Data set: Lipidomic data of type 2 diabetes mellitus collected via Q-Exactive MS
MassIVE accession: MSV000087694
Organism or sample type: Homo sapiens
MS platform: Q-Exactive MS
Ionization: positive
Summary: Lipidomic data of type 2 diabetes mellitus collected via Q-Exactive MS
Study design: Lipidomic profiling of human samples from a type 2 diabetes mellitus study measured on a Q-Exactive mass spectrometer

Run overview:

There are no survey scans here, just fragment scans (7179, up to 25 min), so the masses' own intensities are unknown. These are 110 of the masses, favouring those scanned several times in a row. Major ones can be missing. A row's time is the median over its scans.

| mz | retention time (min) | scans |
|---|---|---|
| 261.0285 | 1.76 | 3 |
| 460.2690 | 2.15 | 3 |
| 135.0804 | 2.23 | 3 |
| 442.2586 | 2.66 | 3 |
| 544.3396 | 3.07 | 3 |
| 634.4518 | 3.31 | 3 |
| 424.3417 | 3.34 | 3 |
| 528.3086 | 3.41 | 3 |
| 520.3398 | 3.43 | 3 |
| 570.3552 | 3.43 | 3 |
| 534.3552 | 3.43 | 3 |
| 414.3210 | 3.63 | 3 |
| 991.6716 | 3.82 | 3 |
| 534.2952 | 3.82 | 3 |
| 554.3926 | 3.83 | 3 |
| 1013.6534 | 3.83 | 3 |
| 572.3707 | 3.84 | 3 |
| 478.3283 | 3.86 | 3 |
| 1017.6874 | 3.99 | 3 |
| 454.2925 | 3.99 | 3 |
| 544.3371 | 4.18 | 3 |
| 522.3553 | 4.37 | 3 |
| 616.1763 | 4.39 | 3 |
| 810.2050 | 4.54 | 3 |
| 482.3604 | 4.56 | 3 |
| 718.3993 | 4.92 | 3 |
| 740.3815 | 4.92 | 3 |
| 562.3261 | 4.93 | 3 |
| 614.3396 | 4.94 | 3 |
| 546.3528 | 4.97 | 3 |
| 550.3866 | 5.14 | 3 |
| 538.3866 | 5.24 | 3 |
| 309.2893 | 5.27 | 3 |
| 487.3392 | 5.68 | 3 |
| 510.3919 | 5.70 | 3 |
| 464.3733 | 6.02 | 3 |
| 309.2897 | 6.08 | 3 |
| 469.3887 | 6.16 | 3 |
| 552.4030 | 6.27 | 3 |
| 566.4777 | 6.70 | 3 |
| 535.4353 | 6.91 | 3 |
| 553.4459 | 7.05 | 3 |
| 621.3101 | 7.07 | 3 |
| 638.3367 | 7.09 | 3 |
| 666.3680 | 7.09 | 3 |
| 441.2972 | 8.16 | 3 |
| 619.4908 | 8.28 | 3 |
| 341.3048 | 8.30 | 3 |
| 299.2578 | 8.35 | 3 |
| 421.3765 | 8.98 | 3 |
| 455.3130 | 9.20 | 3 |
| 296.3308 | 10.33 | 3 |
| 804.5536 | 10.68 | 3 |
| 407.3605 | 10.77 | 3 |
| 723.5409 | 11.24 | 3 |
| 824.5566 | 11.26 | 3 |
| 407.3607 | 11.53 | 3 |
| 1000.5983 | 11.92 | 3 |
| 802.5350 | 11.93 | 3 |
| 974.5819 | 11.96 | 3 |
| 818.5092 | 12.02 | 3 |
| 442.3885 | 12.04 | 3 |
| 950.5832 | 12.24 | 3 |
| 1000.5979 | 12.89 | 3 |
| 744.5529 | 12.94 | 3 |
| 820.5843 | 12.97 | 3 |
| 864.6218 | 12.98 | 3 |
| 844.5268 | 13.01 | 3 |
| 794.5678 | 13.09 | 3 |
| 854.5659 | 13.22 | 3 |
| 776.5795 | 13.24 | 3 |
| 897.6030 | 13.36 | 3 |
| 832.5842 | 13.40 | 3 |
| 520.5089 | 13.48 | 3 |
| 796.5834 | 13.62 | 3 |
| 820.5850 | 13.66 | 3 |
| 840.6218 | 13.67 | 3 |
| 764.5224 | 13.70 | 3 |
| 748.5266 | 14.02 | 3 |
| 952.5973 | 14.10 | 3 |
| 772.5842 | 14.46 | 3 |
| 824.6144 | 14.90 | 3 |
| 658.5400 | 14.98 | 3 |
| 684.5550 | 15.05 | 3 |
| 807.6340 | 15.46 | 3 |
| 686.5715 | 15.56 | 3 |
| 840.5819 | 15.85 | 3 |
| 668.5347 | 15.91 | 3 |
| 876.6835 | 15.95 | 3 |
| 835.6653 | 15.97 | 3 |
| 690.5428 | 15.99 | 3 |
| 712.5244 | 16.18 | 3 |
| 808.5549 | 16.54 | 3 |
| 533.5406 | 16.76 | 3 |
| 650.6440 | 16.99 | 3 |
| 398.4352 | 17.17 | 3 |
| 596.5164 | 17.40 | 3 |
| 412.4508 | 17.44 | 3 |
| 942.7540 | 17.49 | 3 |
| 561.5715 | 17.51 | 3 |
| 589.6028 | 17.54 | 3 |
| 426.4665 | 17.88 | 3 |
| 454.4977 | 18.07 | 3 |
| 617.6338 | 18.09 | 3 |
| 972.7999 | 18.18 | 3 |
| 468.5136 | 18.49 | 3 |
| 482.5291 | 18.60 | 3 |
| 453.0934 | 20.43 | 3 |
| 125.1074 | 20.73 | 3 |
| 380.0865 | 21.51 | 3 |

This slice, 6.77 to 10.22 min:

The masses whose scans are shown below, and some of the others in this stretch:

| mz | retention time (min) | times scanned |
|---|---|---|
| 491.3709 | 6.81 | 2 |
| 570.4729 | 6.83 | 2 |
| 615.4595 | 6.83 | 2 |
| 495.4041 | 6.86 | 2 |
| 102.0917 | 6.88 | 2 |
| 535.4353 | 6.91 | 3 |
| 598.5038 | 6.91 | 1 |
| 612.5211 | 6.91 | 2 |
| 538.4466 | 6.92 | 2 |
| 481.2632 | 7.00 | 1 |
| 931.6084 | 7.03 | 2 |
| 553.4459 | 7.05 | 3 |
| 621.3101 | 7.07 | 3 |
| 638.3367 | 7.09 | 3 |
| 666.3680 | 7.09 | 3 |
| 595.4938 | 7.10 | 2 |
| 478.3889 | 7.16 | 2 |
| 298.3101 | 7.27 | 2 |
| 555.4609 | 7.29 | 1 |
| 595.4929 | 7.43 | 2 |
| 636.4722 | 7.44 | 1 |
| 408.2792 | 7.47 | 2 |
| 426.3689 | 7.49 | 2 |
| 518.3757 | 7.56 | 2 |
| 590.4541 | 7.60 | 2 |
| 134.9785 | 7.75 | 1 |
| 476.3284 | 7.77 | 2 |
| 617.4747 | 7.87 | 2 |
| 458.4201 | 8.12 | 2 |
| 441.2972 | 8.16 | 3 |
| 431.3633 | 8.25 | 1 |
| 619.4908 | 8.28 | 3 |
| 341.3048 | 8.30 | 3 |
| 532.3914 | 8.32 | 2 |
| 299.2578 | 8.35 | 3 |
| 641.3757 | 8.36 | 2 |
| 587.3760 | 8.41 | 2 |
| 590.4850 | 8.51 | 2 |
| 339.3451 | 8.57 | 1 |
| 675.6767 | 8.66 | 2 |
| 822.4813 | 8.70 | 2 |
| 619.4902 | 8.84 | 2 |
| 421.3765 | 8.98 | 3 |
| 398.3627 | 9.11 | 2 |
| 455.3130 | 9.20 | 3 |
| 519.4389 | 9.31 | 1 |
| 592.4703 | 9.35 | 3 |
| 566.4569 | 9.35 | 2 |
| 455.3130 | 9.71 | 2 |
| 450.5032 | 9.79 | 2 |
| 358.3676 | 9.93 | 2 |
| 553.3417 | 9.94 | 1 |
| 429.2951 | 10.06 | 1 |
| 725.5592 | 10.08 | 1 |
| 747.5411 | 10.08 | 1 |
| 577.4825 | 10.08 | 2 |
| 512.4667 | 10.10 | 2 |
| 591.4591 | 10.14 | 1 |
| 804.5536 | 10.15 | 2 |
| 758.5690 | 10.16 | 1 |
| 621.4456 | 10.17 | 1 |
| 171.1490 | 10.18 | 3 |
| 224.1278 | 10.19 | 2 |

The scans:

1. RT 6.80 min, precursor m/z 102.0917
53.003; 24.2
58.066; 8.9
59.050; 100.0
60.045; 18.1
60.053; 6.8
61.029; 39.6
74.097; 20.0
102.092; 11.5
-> Ion formula probably C5H12NO+. (p = 0.90).
Annotated peaks:
  58.066 = C3H8N+
  59.050 = C3H7O+
  60.045 = C2H6NO+
  74.097 = C4H12N+
  102.092 = precursor

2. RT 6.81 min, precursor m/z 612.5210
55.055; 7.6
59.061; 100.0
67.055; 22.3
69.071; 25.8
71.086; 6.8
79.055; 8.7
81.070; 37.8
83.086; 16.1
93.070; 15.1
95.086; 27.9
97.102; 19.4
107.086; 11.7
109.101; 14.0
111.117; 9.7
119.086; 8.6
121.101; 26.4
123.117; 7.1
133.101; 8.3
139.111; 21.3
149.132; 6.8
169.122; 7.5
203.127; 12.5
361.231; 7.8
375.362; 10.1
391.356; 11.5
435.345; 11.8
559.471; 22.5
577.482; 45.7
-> Ion formula probably C36H70NO6+. (p = 0.53).
Annotated peaks:
  55.055 = C4H7+
  67.055 = C5H7+
  69.071 = C5H9+
  71.086 = C5H11+
  79.055 = C6H7+
  81.070 = C6H9+
  83.086 = C6H11+
  93.070 = C7H9+
  95.086 = C7H11+
  97.102 = C7H13+
  107.086 = C8H11+
  109.101 = C8H13+
  111.117 = C8H15+
  119.086 = C9H11+
  121.101 = C9H13+
  123.117 = C9H15+
  133.101 = C10H13+
  139.111 = C9H15O+
  149.132 = C11H17+
  169.122 = C10H17O2+
  203.127 = C10H19O4+
  375.362 = C26H47O+

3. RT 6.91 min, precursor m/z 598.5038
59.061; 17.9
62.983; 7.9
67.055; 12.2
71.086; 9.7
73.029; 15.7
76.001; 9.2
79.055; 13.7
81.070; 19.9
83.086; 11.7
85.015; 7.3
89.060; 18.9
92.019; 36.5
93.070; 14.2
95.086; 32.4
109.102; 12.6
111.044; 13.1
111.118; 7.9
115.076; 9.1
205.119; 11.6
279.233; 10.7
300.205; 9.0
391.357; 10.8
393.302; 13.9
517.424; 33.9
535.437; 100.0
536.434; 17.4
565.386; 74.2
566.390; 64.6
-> Ion formula probably C35H68NO6+.

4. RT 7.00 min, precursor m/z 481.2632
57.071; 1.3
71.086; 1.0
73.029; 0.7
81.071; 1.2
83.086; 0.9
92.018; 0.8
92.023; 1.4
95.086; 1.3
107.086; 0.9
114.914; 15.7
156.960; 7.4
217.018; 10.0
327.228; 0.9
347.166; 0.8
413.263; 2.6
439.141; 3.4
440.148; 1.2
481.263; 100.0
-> By mass alone: 107.086 C8H11+, 95.086 C7H11+, 83.086 C6H11+, 81.071 C6H9+, 71.086 C5H11+, 57.071 C4H9+. Formula: undetermined. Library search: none.

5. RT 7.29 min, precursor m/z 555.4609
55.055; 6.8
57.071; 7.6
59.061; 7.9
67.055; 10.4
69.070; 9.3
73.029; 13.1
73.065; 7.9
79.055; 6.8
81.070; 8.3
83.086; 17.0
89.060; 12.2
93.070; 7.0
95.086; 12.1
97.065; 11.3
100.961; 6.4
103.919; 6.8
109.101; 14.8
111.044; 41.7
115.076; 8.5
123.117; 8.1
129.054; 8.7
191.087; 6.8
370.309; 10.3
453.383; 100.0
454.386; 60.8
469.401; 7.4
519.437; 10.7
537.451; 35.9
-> Ion formula probably C33H63O6+.

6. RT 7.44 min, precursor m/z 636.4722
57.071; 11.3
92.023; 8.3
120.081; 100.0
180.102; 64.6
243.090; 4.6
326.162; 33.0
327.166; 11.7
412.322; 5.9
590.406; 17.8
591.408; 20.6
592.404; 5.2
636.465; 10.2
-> By mass alone: 120.081 C8H10N+, 57.071 C4H9+. Commonly read as 120.081 (phenylalanine immonium), though other structures fit. Formula: undetermined. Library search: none.

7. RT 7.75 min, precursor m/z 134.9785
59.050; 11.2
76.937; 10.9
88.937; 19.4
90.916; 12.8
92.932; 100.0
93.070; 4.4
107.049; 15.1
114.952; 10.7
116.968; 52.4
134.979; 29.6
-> Reads as inorganic or metal-containing ion. (p = 0.80)

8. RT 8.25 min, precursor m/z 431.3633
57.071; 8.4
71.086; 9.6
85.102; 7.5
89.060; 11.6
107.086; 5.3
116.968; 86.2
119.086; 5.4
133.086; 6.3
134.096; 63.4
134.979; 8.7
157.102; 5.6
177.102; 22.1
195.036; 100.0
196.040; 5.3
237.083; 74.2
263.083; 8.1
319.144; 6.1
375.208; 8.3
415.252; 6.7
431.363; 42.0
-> By mass alone: 157.102 C12H13+, 134.096 C9H12N+, 133.086 C6H13O3+, 119.086 C9H11+, 107.086 C8H11+, 89.060 C4H9O2+, 85.102 C6H13+. Formula: undetermined. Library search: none.

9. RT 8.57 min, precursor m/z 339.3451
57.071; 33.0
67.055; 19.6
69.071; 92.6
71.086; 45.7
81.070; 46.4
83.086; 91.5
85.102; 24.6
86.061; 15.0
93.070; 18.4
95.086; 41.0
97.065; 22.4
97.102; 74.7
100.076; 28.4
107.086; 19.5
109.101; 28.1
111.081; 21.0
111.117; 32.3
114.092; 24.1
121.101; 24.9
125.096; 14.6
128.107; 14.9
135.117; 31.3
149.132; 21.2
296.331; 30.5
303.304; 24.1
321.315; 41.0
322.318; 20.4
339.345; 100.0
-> Ion C22H44NO+, likely [M+H]+ of C22H43NO; structure open. What was isolated is the M+1 isotope of that ion. (p = 0.70)

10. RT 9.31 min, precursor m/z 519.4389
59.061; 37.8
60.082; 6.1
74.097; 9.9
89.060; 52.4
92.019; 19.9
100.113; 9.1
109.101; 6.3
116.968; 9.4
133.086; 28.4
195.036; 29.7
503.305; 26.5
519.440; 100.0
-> Ion formula C31H60NaO4+; adduct and structure open. This ion alone may not settle the call.

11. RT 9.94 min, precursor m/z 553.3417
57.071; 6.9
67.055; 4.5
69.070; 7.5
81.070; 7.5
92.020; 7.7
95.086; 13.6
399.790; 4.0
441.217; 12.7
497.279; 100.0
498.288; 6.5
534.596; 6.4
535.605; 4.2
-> By mass alone: 95.086 C7H11+, 81.070 C6H9+, 69.070 C5H9+, 57.071 C4H9+. Candidate ion formulas, none certain: C28H49N4O5S+, score 0.14. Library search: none.

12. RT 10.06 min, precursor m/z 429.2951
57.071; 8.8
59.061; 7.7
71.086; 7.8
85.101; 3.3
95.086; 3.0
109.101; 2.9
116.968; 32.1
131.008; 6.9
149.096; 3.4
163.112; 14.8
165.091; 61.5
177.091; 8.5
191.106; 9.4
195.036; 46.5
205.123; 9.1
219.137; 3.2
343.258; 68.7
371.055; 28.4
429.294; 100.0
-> By mass alone: 163.112 C11H15O+, 71.086 C5H11+, 59.061 C2H7N2+, 57.071 C4H9+. Formula: undetermined. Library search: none.

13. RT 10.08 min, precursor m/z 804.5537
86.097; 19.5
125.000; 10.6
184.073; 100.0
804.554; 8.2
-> Level 3: PC 38:7 | C46H78NO8P | [M+H]+. Sum composition; the individual chains are not resolved.
Annotated peaks:
  86.097 = C5H12N+
  125.000 = C2H6O4P+
  184.073 = C5H15NO4P+
  804.554 = precursor

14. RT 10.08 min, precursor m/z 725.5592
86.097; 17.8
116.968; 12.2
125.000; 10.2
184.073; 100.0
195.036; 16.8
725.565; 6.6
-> Probably SM 36:4;O2, C41H77N2O6P, as [M+H]+. (p = 0.89).
Annotated peaks:
  86.097 = C5H12N+
  125.000 = C2H6O4P+
  184.073 = C5H15NO4P+
  725.565 = precursor

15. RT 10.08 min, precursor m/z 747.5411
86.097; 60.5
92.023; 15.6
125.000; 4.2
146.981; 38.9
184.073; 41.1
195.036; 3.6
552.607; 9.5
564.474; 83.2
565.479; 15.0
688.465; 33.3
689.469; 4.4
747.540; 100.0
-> Comes out with scan 14, and together they fit one molecule, C41H77N2O6P, as [M+H]+ there and [M+Na]+ here. The ion is then C41H77N2NaO6P+.
Annotated peaks:
  86.097 = C5H12N+
  747.540 = precursor

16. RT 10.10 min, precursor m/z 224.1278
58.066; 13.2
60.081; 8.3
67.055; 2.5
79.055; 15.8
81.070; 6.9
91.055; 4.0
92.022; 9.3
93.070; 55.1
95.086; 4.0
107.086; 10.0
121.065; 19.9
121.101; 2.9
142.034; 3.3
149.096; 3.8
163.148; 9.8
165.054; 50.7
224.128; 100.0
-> Ion formula C12H18NO3+; adduct and structure open. (p = 1.00).
Structure candidates for C12H18NO3 [M]+, most likely first:
  10% tyrosine betaine, C[N+](C)(C)C(Cc1ccc(O)cc1)C(=O)O
  5% C[N+](C)(C)CC(OC(=O)O)c1ccccc1 (in silico)
  85% not listed
Annotated peaks:
  58.066 = C3H8N+
  60.081 = C3H10N+
  67.055 = C5H7+
  79.055 = C6H7+
  81.070 = C6H9+
  91.055 = C7H7+
  93.070 = C7H9+
  95.086 = C7H11+
  107.086 = C8H11+
  121.065 = C8H9O+
  121.101 = C9H13+
  149.096 = C10H13O+
  165.054 = C9H9O3+
  224.128 = precursor

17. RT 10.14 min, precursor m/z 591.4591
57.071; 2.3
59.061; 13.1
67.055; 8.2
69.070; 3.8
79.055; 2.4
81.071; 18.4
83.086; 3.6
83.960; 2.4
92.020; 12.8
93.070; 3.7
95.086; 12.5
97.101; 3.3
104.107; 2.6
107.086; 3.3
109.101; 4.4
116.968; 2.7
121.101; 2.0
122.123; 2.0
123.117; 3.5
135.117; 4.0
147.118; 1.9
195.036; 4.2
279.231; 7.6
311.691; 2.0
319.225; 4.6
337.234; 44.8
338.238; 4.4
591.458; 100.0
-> Ion formula probably C34H64NaO6+.

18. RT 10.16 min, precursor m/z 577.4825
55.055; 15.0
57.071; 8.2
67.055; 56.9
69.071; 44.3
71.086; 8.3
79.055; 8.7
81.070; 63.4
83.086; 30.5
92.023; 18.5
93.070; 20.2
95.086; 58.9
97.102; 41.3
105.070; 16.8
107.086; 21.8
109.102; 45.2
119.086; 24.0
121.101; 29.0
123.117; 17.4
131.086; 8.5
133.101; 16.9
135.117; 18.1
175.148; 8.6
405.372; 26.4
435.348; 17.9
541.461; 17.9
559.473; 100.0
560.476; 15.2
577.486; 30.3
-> Level 4: C36H65O5+.
Annotated peaks:
  55.055 = C4H7+
  57.071 = C4H9+
  67.055 = C5H7+
  69.071 = C5H9+
  71.086 = C5H11+
  79.055 = C6H7+
  81.070 = C6H9+
  83.086 = C6H11+
  93.070 = C7H9+
  95.086 = C7H11+
  97.102 = C7H13+
  105.070 = C8H9+
  107.086 = C8H11+
  109.102 = C8H13+
  119.086 = C9H11+
  121.101 = C9H13+
  123.117 = C9H15+
  131.086 = C10H11+
  133.101 = C10H13+
  135.117 = C10H15+
  175.148 = C13H19+
  405.372 = C27H49O2+
  435.348 = C27H47O4+
  541.461 = C36H61O3+
  559.473 = C36H63O4+
  577.486 = precursor

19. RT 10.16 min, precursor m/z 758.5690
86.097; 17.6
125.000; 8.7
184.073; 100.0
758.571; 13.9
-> Fragments are those of a phosphatidylcholine. Mass fits PC 34:2, C42H80NO8P, as [M+H]+.
Annotated peaks:
  86.097 = C5H12N+
  125.000 = C2H6O4P+
  184.073 = C5H15NO4P+
  758.571 = precursor

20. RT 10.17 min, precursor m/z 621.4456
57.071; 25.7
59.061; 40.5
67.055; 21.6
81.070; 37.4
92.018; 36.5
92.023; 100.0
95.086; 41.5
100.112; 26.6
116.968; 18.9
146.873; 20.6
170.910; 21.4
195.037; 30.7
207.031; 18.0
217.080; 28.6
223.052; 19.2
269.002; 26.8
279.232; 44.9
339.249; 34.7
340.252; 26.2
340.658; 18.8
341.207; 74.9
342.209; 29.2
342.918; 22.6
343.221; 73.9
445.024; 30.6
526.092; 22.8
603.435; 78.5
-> By mass alone: 100.112 C6H14N+, 95.086 C7H11+, 81.070 C6H9+, 67.055 C5H7+, 57.071 C4H9+. Formula: undetermined. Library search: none.

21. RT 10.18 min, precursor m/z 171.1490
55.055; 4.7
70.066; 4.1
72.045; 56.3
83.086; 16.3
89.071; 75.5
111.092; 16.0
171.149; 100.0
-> Ion C9H19N2O+, likely [M+H]+ of C9H18N2O; structure open. (p = 0.92).
Structure candidates for C9H18N2O [M+H]+, most likely first:
  28% 3-Cyclohexyl-1,1-dimethylurea, CN(C)C(=O)NC1CCCCC1
  72% not listed
Annotated peaks:
  55.055 = C4H7+
  70.066 = C4H8N+
  72.045 = C3H6NO+
  83.086 = C6H11+
  89.071 = C3H9N2O+
  111.092 = C6H11N2+
  171.149 = precursor

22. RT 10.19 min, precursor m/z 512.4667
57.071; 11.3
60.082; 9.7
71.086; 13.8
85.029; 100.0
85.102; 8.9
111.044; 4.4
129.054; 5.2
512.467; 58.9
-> Ion formula C31H62NO4+; adduct and structure open. (p = 0.98). Likely class: Fatty Acyls.
Annotated peaks:
  57.071 = C4H9+
  60.082 = C3H10N+
  71.086 = C5H11+
  85.029 = C4H5O2+
  85.102 = C6H13+
  111.044 = C6H7O2+
  129.054 = C6H9O3+
  512.467 = precursor

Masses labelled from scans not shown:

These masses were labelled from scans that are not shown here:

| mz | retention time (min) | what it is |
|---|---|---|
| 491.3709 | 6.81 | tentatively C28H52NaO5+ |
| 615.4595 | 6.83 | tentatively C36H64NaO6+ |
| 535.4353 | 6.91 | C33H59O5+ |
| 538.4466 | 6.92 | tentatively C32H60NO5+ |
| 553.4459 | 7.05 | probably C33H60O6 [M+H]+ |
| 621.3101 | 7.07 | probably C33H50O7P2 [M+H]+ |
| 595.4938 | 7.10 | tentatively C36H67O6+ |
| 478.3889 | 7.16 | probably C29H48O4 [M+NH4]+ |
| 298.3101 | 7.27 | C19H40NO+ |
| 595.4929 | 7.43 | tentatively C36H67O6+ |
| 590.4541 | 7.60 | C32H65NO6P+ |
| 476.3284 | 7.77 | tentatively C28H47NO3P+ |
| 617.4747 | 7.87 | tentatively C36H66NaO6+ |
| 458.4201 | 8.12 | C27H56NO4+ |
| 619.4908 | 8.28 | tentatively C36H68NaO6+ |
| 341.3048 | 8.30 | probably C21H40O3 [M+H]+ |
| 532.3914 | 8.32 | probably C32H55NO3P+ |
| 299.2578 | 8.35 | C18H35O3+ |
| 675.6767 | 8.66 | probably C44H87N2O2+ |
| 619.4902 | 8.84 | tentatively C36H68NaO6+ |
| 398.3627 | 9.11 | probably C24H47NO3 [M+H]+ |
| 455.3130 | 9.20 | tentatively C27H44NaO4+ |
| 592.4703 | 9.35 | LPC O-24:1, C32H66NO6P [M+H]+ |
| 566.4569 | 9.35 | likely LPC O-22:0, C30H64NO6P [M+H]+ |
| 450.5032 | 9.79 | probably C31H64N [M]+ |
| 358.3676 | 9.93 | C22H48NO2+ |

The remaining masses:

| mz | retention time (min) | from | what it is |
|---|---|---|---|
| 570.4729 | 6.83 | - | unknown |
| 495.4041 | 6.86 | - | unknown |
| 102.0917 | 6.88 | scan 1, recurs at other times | tentatively C5H12NO+ (perhaps background, or a peak's tail) |
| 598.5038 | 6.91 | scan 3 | tentatively C35H68NO6+ |
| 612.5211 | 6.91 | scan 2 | tentatively C36H70NO6+ |
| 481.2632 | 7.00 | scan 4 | unknown |
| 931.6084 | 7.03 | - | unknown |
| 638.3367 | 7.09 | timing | probably [M+NH4]+ of the molecule that gives 621.3101 (C33H50O7P2) |
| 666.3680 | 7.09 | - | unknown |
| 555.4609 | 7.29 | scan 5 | tentatively C33H63O6+ |
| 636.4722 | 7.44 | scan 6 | unknown |
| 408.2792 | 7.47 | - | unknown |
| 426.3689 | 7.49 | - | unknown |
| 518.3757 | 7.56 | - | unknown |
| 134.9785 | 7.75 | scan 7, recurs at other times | probably an inorganic or metal-containing ion (perhaps background, or a peak's tail) |
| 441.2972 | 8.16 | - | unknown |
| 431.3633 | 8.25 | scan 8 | unknown |
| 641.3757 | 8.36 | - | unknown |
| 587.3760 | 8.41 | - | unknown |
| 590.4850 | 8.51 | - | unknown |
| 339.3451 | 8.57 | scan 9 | perhaps an isotope peak of C22H44NO+ |
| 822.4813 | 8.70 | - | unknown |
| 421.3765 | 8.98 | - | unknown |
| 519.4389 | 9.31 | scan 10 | probably C31H60NaO4+ |
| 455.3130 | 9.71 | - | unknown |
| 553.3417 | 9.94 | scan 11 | unknown |
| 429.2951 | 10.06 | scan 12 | unknown |
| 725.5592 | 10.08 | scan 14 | likely SM 36:4;O2, C41H77N2O6P [M+H]+ |
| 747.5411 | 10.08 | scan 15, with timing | probably [M+Na]+ of the molecule that gives 725.5592 (likely SM 36:4;O2) |
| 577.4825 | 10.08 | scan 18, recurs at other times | C36H65O5+ (perhaps background, or a peak's tail) |
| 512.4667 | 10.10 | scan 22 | C31H62NO4+ |
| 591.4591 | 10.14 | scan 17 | tentatively C34H64NaO6+ |
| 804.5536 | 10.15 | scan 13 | PC 38:7, C46H78NO8P [M+H]+ |
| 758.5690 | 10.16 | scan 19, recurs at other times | PC 34:2, C42H80NO8P [M+H]+ (perhaps background, or a peak's tail) |
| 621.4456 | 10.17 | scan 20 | unknown |
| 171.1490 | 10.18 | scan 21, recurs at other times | probably C9H18N2O [M+H]+ (perhaps background, or a peak's tail) |
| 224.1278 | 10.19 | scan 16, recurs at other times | C12H18NO3+ (perhaps background, or a peak's tail) |

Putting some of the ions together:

- At 7.07 min, 2 masses probably come from one molecule, C33H50O7P2: 621.3101 [M+H]+ and 638.3367 [M+NH4]+.
- At 10.08 min, 2 masses probably come from one molecule, likely SM 36:4;O2 (C41H77N2O6P): 725.5592 [M+H]+ and 747.5411 [M+Na]+.